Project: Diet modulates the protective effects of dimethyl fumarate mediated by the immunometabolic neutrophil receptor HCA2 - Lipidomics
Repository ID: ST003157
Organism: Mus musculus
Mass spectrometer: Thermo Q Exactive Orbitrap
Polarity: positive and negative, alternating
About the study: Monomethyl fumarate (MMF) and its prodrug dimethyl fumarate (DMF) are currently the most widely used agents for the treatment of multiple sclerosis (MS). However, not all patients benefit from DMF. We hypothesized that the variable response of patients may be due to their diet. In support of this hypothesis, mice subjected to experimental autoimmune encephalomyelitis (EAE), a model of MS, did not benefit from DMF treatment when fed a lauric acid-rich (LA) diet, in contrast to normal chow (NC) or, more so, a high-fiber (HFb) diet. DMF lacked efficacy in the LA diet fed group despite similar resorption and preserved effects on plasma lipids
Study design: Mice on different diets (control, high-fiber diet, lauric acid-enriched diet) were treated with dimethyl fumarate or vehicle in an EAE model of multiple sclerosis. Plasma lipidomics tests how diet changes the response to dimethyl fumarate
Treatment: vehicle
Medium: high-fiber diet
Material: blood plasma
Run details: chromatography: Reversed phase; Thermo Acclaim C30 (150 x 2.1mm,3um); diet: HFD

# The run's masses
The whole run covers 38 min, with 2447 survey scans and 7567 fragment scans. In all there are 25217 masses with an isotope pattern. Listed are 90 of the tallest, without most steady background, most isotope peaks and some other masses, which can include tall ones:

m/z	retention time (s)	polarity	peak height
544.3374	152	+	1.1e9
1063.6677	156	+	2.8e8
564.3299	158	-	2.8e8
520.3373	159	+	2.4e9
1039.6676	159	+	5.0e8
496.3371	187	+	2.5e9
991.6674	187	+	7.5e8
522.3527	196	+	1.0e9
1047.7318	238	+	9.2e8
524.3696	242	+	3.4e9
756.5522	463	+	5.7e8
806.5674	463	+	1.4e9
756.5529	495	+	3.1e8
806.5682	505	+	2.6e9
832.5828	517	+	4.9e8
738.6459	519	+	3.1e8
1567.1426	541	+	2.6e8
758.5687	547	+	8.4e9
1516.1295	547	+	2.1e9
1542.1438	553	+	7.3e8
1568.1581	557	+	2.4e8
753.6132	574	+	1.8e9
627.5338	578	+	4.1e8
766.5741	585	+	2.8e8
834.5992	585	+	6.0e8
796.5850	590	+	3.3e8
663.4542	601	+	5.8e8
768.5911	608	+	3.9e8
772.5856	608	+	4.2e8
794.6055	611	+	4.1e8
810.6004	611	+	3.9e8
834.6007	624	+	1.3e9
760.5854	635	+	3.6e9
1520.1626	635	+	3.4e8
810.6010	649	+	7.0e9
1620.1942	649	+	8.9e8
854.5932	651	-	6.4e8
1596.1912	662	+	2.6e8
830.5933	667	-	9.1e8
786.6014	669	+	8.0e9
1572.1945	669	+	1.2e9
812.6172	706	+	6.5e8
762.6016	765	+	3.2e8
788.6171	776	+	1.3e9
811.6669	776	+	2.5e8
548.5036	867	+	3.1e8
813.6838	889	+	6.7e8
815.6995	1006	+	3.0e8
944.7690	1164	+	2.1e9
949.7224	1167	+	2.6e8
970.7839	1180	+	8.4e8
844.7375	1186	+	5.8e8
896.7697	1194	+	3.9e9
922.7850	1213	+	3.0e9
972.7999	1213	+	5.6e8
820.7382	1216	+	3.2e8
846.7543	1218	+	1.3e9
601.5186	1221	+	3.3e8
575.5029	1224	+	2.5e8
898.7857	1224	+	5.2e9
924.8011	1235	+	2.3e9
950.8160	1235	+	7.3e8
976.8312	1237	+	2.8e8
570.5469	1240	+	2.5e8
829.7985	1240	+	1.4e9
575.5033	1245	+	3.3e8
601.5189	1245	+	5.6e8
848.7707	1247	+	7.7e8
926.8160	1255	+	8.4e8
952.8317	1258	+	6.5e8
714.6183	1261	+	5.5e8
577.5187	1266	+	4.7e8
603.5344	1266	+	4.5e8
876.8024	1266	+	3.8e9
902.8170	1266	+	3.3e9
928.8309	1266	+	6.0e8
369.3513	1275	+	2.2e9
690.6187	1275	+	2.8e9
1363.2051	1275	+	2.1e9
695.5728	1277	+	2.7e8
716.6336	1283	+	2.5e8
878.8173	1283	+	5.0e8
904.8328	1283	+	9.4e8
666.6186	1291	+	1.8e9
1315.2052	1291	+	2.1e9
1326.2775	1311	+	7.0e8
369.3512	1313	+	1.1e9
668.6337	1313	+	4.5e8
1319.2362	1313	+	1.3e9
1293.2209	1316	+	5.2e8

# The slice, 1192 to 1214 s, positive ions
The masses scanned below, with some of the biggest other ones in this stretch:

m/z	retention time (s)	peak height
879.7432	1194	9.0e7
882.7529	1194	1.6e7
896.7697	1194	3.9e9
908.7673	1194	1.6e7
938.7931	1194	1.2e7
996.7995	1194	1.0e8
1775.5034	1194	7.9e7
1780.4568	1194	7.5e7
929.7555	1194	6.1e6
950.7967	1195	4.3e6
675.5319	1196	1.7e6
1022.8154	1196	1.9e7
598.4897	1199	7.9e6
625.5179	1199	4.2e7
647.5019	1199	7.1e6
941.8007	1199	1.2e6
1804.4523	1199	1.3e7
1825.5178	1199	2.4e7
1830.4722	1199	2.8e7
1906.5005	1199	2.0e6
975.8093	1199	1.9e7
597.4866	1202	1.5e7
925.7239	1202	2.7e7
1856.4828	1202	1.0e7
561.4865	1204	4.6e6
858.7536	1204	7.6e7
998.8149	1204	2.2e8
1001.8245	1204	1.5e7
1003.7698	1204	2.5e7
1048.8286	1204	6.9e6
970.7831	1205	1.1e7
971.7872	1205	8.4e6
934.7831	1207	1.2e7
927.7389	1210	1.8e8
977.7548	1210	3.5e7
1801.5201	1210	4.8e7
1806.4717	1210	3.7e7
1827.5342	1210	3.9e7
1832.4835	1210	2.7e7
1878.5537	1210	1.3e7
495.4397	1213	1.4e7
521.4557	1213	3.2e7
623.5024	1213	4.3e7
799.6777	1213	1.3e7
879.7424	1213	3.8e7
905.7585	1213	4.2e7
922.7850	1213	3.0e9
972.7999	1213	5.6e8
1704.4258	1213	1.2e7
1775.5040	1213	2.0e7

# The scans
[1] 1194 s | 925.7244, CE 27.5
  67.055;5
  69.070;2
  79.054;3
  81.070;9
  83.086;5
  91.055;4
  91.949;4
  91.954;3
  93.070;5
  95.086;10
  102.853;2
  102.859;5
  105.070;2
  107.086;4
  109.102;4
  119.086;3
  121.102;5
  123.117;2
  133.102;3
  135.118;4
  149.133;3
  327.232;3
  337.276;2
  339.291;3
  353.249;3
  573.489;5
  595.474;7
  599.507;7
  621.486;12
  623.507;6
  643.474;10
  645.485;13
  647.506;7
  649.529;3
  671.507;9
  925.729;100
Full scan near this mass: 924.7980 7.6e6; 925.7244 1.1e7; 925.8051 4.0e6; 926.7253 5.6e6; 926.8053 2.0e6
Ion formula probably C59H98NaO6+.
Annotated peaks: 925.729 C59H98NaO6+ (precursor) | 337.276 C21H37O3+ | 149.133 C11H17+ | 135.118 C10H15+ | 133.102 C10H13+ | 123.117 C9H15+ | 121.102 C9H13+ | 119.086 C9H11+ | 109.102 C8H13+ | 107.086 C8H11+ | 105.070 C8H9+ | 95.086 C7H11+ | 93.070 C7H9+ | 91.055 C7H7+ | 83.086 C6H11+ | 81.070 C6H9+ | 79.054 C6H7+ | 69.070 C5H9+ | 67.055 C5H7+

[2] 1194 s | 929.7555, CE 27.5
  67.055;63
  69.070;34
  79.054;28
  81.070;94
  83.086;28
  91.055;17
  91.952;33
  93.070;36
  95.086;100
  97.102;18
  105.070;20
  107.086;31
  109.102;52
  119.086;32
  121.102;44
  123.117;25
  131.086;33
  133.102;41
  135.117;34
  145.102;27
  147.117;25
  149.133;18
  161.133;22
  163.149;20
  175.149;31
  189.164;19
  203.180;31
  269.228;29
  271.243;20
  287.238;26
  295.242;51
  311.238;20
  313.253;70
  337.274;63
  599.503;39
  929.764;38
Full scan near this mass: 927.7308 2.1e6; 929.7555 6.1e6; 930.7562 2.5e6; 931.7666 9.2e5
Ion formula probably C59H102NaO6+.
Annotated peaks: 929.764 C59H102NaO6+ (precursor) | 311.238 C22H31O+ | 287.238 C20H31O+ | 271.243 C20H31+ | 269.228 C20H29+ | 203.180 C15H23+ | 189.164 C14H21+ | 175.149 C13H19+ | 163.149 C12H19+ | 161.133 C12H17+ | 149.133 C11H17+ | 147.117 C11H15+ | 145.102 C11H13+ | 135.117 C10H15+ | 133.102 C10H13+ | 131.086 C10H11+ | 123.117 C9H15+ | 121.102 C9H13+ | 119.086 C9H11+ | 109.102 C8H13+ | 107.086 C8H11+ | 105.070 C8H9+ | 97.102 C7H13+ | 95.086 C7H11+ | 93.070 C7H9+ | 91.055 C7H7+ | 83.086 C6H11+ | 81.070 C6H9+ | 79.054 C6H7+ | 69.070 C5H9+ | 67.055 C5H7+

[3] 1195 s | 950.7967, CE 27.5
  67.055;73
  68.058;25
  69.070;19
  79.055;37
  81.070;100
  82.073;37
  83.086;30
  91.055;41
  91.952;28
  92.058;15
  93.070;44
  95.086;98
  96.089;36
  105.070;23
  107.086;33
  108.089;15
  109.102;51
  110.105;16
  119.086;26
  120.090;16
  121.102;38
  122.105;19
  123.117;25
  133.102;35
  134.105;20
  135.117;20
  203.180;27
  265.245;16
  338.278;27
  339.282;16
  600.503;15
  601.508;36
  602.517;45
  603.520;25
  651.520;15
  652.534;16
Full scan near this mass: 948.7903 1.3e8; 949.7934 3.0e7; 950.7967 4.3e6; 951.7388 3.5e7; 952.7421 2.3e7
Fragments with one fitting formula: 135.117 C10H15+, 133.102 C10H13+, 123.117 C9H15+, 121.102 C9H13+, 119.086 C9H11+, 109.102 C8H13+, 107.086 C8H11+, 105.070 C8H9+, 95.086 C7H11+, 93.070 C7H9+, 91.055 C7H7+, 83.086 C6H11+, 81.070 C6H9+, 79.055 C6H7+, 69.070 C5H9+, 67.055 C5H7+. Commonly read as 91.055 (benzyl or tropylium), though other structures fit.

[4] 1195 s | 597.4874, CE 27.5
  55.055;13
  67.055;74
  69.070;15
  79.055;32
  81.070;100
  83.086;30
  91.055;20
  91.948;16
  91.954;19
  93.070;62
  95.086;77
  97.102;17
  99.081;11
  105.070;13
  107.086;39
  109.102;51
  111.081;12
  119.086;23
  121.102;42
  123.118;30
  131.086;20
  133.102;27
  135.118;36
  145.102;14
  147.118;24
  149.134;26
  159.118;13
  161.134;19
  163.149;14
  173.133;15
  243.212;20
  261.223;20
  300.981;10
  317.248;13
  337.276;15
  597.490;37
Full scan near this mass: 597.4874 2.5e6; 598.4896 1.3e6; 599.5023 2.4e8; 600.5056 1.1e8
Ion formula probably C39H65O4+.
Annotated peaks: 597.490 C39H65O4+ (precursor) | 337.276 C21H37O3+ | 317.248 C21H33O2+ | 261.223 C18H29O+ | 243.212 C18H27+ | 173.133 C13H17+ | 163.149 C12H19+ | 161.134 C12H17+ | 159.118 C12H15+ | 149.134 C11H17+ | 147.118 C11H15+ | 145.102 C11H13+ | 135.118 C10H15+ | 133.102 C10H13+ | 131.086 C10H11+ | 123.118 C9H15+ | 121.102 C9H13+ | 119.086 C9H11+ | 111.081 C7H11O+ | 109.102 C8H13+ | 107.086 C8H11+ | 105.070 C8H9+ | 99.081 C6H11O+ | 97.102 C7H13+ | 95.086 C7H11+ | 93.070 C7H9+ | 91.055 C7H7+ | 83.086 C6H11+ | 81.070 C6H9+ | 79.055 C6H7+ | 69.070 C5H9+ | 67.055 C5H7+ | 55.055 C4H7+

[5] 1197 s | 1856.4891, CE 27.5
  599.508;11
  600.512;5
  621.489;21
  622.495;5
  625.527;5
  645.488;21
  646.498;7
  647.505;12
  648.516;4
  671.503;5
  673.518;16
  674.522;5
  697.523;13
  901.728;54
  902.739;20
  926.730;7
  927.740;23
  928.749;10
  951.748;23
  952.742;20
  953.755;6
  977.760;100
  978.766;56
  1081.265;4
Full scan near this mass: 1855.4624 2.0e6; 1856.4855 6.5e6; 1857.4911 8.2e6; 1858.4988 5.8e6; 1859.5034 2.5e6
Ion formula probably C120H200NaO12+. This ion alone may not settle the call. Much of the strong signal is not assigned to this ion.

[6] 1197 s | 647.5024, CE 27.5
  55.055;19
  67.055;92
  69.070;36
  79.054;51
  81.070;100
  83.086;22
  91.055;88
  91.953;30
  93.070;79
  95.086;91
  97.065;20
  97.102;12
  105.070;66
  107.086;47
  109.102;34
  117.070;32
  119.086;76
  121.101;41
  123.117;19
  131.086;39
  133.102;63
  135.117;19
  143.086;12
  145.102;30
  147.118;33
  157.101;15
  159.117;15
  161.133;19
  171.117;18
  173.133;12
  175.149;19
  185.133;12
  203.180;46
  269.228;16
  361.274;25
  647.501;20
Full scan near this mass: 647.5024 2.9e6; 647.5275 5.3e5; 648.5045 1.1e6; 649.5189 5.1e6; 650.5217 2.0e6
Likely formula C43H68O5 ([M+H-H2O]+, ion C43H67O4+). Estimated probability 0.87.
Annotated peaks: 647.501 C43H67O4+ (precursor) | 361.274 C23H37O3+ | 269.228 C20H29+ | 203.180 C15H23+ | 185.133 C14H17+ | 175.149 C13H19+ | 173.133 C13H17+ | 171.117 C13H15+ | 161.133 C12H17+ | 159.117 C12H15+ | 157.101 C12H13+ | 147.118 C11H15+ | 145.102 C11H13+ | 143.086 C11H11+ | 135.117 C10H15+ | 133.102 C10H13+ | 131.086 C10H11+ | 123.117 C9H15+ | 121.101 C9H13+ | 119.086 C9H11+ | 117.070 C9H9+ | 109.102 C8H13+ | 107.086 C8H11+ | 105.070 C8H9+ | 97.102 C7H13+ | 97.065 C6H9O+ | 95.086 C7H11+ | 93.070 C7H9+ | 91.055 C7H7+ | 83.086 C6H11+ | 81.070 C6H9+ | 79.054 C6H7+ | 69.070 C5H9+ | 67.055 C5H7+ | 55.055 C4H7+

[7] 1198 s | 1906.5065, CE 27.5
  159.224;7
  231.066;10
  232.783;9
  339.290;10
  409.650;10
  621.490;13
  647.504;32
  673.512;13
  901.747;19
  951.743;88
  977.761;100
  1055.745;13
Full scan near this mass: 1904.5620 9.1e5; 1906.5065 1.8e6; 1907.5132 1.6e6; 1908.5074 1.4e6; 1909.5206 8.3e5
Composition C126H201O12+; not identified further. This ion alone may not settle the call. Much of the strong signal is not assigned to this ion.

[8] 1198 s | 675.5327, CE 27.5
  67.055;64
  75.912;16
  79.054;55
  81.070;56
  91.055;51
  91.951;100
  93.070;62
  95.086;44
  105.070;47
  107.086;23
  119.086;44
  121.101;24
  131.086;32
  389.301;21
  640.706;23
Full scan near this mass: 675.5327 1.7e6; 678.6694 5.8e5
Fragments with one fitting formula: 131.086 C10H11+, 121.101 C9H13+, 119.086 C9H11+, 107.086 C8H11+, 105.070 C8H9+, 95.086 C7H11+, 93.070 C7H9+, 91.055 C7H7+, 81.070 C6H9+, 79.054 C6H7+, 67.055 C5H7+. Commonly read as 91.055 (benzyl or tropylium), though other structures fit.

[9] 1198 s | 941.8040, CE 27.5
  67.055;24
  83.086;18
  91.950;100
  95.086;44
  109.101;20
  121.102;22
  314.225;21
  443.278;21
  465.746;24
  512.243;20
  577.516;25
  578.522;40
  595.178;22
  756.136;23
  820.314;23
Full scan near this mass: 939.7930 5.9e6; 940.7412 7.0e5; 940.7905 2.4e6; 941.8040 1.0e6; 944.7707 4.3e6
Fragments with one fitting formula: 121.102 C9H13+, 109.101 C8H13+, 95.086 C7H11+, 83.086 C6H11+, 67.055 C5H7+.

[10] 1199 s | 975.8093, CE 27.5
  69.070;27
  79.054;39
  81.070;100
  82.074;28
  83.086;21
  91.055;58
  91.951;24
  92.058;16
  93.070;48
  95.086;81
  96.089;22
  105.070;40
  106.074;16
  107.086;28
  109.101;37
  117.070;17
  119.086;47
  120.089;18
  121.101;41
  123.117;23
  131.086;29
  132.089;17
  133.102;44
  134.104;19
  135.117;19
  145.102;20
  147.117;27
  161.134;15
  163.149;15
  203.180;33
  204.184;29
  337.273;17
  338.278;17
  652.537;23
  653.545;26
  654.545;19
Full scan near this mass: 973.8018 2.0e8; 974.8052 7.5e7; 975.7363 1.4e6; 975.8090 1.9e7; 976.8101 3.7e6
Ion formula probably C62H107N2O6+. This ion alone may not settle the call. Estimated probability 0.76.
Annotated peaks: 654.545 C42H72NO4+ | 653.545 C38H73N2O6+ | 652.537 C42H70NO4+ | 203.180 C15H23+ | 163.149 C12H19+ | 161.134 C12H17+ | 147.117 C11H15+ | 145.102 C11H13+ | 135.117 C10H15+ | 133.102 C10H13+ | 131.086 C10H11+ | 123.117 C9H15+ | 121.101 C9H13+ | 119.086 C9H11+ | 117.070 C9H9+ | 109.101 C8H13+ | 107.086 C8H11+ | 105.070 C8H9+ | 95.086 C7H11+ | 93.070 C7H9+ | 91.055 C7H7+ | 83.086 C6H11+ | 81.070 C6H9+ | 79.054 C6H7+ | 69.070 C5H9+

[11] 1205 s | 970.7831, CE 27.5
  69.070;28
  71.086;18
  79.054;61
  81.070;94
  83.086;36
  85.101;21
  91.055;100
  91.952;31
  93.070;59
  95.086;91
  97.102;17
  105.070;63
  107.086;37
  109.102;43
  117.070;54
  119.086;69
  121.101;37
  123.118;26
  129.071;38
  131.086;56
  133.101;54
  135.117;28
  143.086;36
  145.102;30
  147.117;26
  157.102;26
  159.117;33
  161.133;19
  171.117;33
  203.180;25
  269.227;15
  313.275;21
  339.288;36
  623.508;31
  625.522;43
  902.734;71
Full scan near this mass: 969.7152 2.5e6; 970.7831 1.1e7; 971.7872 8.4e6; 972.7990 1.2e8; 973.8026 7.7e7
Ion formula probably C63H104NO6+.
Annotated peaks: 902.734 C59H98O6+• | 625.522 C41H69O4+ | 623.508 C41H67O4+ | 339.288 C21H39O3+ | 313.275 C19H37O3+ | 269.227 C20H29+ | 203.180 C15H23+ | 171.117 C13H15+ | 161.133 C12H17+ | 159.117 C12H15+ | 157.102 C12H13+ | 147.117 C11H15+ | 145.102 C11H13+ | 143.086 C11H11+ | 135.117 C10H15+ | 133.101 C10H13+ | 131.086 C10H11+ | 129.071 C10H9+ | 123.118 C9H15+ | 121.101 C9H13+ | 119.086 C9H11+ | 117.070 C9H9+ | 109.102 C8H13+ | 107.086 C8H11+ | 105.070 C8H9+ | 97.102 C7H13+ | 95.086 C7H11+ | 93.070 C7H9+ | 91.055 C7H7+ | 85.101 C6H13+ | 83.086 C6H11+ | 81.070 C6H9+ | 79.054 C6H7+ | 71.086 C5H11+ | 69.070 C5H9+

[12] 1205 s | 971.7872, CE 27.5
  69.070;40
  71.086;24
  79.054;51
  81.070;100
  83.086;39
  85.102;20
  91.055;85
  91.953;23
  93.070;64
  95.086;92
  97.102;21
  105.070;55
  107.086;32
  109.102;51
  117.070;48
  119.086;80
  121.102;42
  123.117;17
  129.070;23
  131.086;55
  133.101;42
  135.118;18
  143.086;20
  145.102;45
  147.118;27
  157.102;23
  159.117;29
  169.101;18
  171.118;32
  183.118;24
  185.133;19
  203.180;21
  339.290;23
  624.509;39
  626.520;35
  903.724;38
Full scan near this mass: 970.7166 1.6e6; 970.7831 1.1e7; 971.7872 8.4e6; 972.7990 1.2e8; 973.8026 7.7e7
Composition C63H104NO6+; not identified further. The selected precursor is its M+1 isotope peak. Estimated probability 0.97.

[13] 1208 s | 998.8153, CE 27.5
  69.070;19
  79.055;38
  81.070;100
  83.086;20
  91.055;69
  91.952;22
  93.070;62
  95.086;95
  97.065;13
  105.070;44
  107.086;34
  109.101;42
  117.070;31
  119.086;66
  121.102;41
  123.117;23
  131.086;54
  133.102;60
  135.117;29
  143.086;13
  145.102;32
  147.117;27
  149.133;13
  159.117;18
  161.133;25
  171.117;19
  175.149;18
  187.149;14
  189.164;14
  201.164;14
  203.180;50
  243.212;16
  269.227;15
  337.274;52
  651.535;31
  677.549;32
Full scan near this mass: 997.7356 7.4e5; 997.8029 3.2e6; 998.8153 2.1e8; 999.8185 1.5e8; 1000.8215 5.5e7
[M+NH4]+ of TG 62:11, C65H104O6 (rule-based lipid annotation).
Annotated peaks: 677.549 C45H73O4+ | 651.535 C43H71O4+ | 337.274 C21H37O3+ | 269.227 C20H29+ | 243.212 C18H27+ | 203.180 C15H23+ | 201.164 C15H21+ | 189.164 C14H21+ | 187.149 C14H19+ | 175.149 C13H19+ | 171.117 C13H15+ | 161.133 C12H17+ | 159.117 C12H15+ | 149.133 C11H17+ | 147.117 C11H15+ | 145.102 C11H13+ | 143.086 C11H11+ | 135.117 C10H15+ | 133.102 C10H13+ | 131.086 C10H11+ | 123.117 C9H15+ | 121.102 C9H13+ | 119.086 C9H11+ | 117.070 C9H9+ | 109.101 C8H13+ | 107.086 C8H11+ | 105.070 C8H9+ | 97.065 C6H9O+ | 95.086 C7H11+ | 93.070 C7H9+ | 91.055 C7H7+ | 83.086 C6H11+ | 81.070 C6H9+ | 79.055 C6H7+ | 69.070 C5H9+

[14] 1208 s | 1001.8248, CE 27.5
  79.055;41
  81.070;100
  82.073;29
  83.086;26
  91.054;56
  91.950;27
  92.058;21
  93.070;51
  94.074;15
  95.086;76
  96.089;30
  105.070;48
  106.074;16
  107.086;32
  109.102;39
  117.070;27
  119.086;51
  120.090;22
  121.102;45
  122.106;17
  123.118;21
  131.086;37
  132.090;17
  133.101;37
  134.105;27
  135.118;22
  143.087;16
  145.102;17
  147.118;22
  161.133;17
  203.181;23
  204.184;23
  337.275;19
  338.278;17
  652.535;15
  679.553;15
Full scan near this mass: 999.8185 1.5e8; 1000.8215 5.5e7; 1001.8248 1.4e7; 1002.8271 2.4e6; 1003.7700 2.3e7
Fragments with one fitting formula: 161.133 C12H17+, 147.118 C11H15+, 145.102 C11H13+, 143.087 C11H11+, 135.118 C10H15+, 133.101 C10H13+, 131.086 C10H11+, 123.118 C9H15+, 121.102 C9H13+, 119.086 C9H11+, 117.070 C9H9+, 109.102 C8H13+, 107.086 C8H11+, 105.070 C8H9+, 95.086 C7H11+, 93.070 C7H9+, 91.054 C7H7+, 83.086 C6H11+, 81.070 C6H9+, 79.055 C6H7+. Commonly read as 91.054 (benzyl or tropylium), though other structures fit.

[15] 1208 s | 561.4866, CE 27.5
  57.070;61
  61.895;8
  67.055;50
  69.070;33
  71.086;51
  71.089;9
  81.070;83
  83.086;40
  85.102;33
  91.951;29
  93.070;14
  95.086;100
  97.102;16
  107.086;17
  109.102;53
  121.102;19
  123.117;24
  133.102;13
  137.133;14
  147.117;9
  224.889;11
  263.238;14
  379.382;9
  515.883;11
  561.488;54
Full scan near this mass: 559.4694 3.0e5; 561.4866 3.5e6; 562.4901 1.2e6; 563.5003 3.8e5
Composition C36H65O4+; not identified further. Estimated probability 1.00.
Annotated peaks: 561.488 C36H65O4+ (precursor) | 263.238 C18H31O+ | 147.117 C11H15+ | 137.133 C10H17+ | 133.102 C10H13+ | 123.117 C9H15+ | 121.102 C9H13+ | 109.102 C8H13+ | 107.086 C8H11+ | 97.102 C7H13+ | 95.086 C7H11+ | 93.070 C7H9+ | 85.102 C6H13+ | 83.086 C6H11+ | 81.070 C6H9+ | 71.086 C5H11+ | 69.070 C5H9+ | 67.055 C5H7+ | 57.070 C4H9+
Candidates for C36H66O5 [M+H-H2O]+, with the chance of each: CCCCCCC(O)CC=CCCCCCCCC(=O)OC(=O)CCCCCCCC=CCC(O)CCCCCC, p=0.04 | CCCCCC=CCC(CCCCCCCCC(=O)O)OC(CC=CCCCCC)CCCCCCCCC(=O)O, p=0.04 | CCCCCCC(CC=CCCCCCCCC(=O)O)OC(CC=CCCCCCCCC(=O)O)CCCCCC, p=0.04 | CCCCCCC(O)CC=CCCCCCCCC(=O)OC(CC=CCCCCCCCC(=O)O)CCCCCC, p=0.03 | other, p=0.85

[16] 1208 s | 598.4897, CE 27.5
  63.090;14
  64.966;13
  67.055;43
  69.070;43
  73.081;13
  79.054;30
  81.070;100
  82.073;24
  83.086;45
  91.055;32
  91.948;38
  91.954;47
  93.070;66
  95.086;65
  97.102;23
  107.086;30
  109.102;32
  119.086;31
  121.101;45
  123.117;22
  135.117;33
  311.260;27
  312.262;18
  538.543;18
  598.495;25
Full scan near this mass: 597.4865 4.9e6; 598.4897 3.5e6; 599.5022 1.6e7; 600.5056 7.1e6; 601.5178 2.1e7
Ion formula probably C39H65O4+. The selected precursor is its M+1 isotope peak. Estimated probability 0.59.

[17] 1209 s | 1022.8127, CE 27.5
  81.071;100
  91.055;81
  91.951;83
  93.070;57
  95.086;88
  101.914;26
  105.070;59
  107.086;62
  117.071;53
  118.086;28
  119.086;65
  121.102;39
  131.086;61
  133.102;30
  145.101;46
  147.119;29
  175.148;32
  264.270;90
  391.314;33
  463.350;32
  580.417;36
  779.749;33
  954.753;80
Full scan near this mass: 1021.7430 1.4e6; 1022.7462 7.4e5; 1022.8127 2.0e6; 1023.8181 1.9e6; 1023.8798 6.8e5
Ion formula probably C67H108NO6+. A better scan would help confirm this. Estimated probability 0.70.
Annotated peaks: 954.753 C62H100NO6+ (C5H8 lost) | 580.417 C40H54NO2+ | 264.270 C18H34N+ | 175.148 C13H19+ | 145.101 C11H13+ | 133.102 C10H13+ | 131.086 C10H11+ | 121.102 C9H13+ | 119.086 C9H11+ | 117.071 C9H9+ | 107.086 C8H11+ | 105.070 C8H9+ | 95.086 C7H11+ | 93.070 C7H9+ | 91.055 C7H7+ | 81.071 C6H9+

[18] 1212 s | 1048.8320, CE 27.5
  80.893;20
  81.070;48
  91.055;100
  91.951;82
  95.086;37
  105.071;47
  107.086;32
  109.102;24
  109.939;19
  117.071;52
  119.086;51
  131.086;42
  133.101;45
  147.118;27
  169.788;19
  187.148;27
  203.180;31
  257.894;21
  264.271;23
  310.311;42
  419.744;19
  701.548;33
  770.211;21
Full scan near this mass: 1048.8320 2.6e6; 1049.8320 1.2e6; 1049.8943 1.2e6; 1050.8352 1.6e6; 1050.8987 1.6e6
Composition C69H110NO6+; not identified further. Estimated probability 0.98.
Annotated peaks: 701.548 C47H73O4+ | 310.311 C20H40NO+ | 264.271 C18H34N+ | 203.180 C15H23+ | 187.148 C14H19+ | 147.118 C11H15+ | 133.101 C10H13+ | 131.086 C10H11+ | 119.086 C9H11+ | 117.071 C9H9+ | 109.102 C8H13+ | 107.086 C8H11+ | 105.071 C8H9+ | 95.086 C7H11+ | 91.055 C7H7+ | 81.070 C6H9+

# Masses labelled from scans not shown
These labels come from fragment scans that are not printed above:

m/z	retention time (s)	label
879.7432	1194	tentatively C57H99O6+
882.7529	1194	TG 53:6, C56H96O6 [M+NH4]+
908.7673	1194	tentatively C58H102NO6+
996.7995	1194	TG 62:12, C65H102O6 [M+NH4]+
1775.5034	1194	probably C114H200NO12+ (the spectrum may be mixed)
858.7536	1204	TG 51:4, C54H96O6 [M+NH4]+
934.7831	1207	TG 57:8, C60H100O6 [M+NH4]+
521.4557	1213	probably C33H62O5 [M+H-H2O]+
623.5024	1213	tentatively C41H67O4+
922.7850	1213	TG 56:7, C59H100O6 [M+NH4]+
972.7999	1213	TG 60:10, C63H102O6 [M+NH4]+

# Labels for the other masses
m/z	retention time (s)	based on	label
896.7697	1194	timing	probably [M+NH4]+ of the molecule that gives 879.7432 (tentatively C57H98O6)
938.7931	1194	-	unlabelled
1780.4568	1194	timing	probably [2M+Na]+ of the molecule that gives 879.7432 (tentatively C57H98O6)
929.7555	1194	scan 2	tentatively C59H102NaO6+
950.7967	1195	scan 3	unlabelled
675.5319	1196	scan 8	unlabelled
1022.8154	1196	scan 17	tentatively C67H108NO6+
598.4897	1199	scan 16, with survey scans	probably an isotope peak of 597.4866
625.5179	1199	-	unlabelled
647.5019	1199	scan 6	probably C43H68O5 [M+H-H2O]+
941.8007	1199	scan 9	unlabelled
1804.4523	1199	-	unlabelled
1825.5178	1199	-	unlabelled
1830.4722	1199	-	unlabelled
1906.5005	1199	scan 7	probably C126H201O12+ (the spectrum may be mixed)
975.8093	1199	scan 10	tentatively C62H107N2O6+
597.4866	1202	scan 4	tentatively C39H65O4+
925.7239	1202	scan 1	tentatively C59H98NaO6+
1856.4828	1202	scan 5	tentatively C120H200NaO12+ (the spectrum may be mixed)
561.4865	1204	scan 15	C36H65O4+
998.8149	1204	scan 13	TG 62:11, C65H104O6 [M+NH4]+
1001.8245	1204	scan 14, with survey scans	probably an isotope peak of 998.8149
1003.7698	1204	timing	probably [M+Na]+ of the molecule that gives 998.8149 (TG 62:11)
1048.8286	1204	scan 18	C69H110NO6+
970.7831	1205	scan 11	tentatively C63H104NO6+
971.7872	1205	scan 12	perhaps an isotope peak of C63H104NO6+
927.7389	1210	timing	probably [M+Na]+ of the molecule that gives 922.7850 (TG 56:7)
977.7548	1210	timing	probably [M+Na]+ of the molecule that gives 972.7999 (TG 60:10)
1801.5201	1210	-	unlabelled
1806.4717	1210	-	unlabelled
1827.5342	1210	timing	probably [2M+NH4]+ of the molecule that gives 922.7850 (TG 56:7)
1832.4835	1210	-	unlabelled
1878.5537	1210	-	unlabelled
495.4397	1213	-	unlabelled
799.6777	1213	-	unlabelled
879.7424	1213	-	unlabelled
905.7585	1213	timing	probably [M+H]+ of the molecule that gives 922.7850 (TG 56:7)
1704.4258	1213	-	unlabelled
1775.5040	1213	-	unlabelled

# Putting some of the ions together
- At 1194 s, 3 masses probably come from one molecule, C57H98O6: 879.7432 [M+H]+, 896.7697 [M+NH4]+ and 1780.4568 [2M+Na]+.
- At 1204 s, 2 masses probably come from one molecule, TG 62:11 (C65H104O6): 998.8149 [M+NH4]+ and 1003.7698 [M+Na]+.
- At 1213 s, 4 masses probably come from one molecule, TG 56:7 (C59H100O6): 922.7850 [M+NH4]+, 905.7585 [M+H]+, 927.7389 [M+Na]+ and 1827.5342 [2M+NH4]+.
- At 1213 s, 2 masses probably come from one molecule, TG 60:10 (C63H102O6): 972.7999 [M+NH4]+ and 977.7548 [M+Na]+.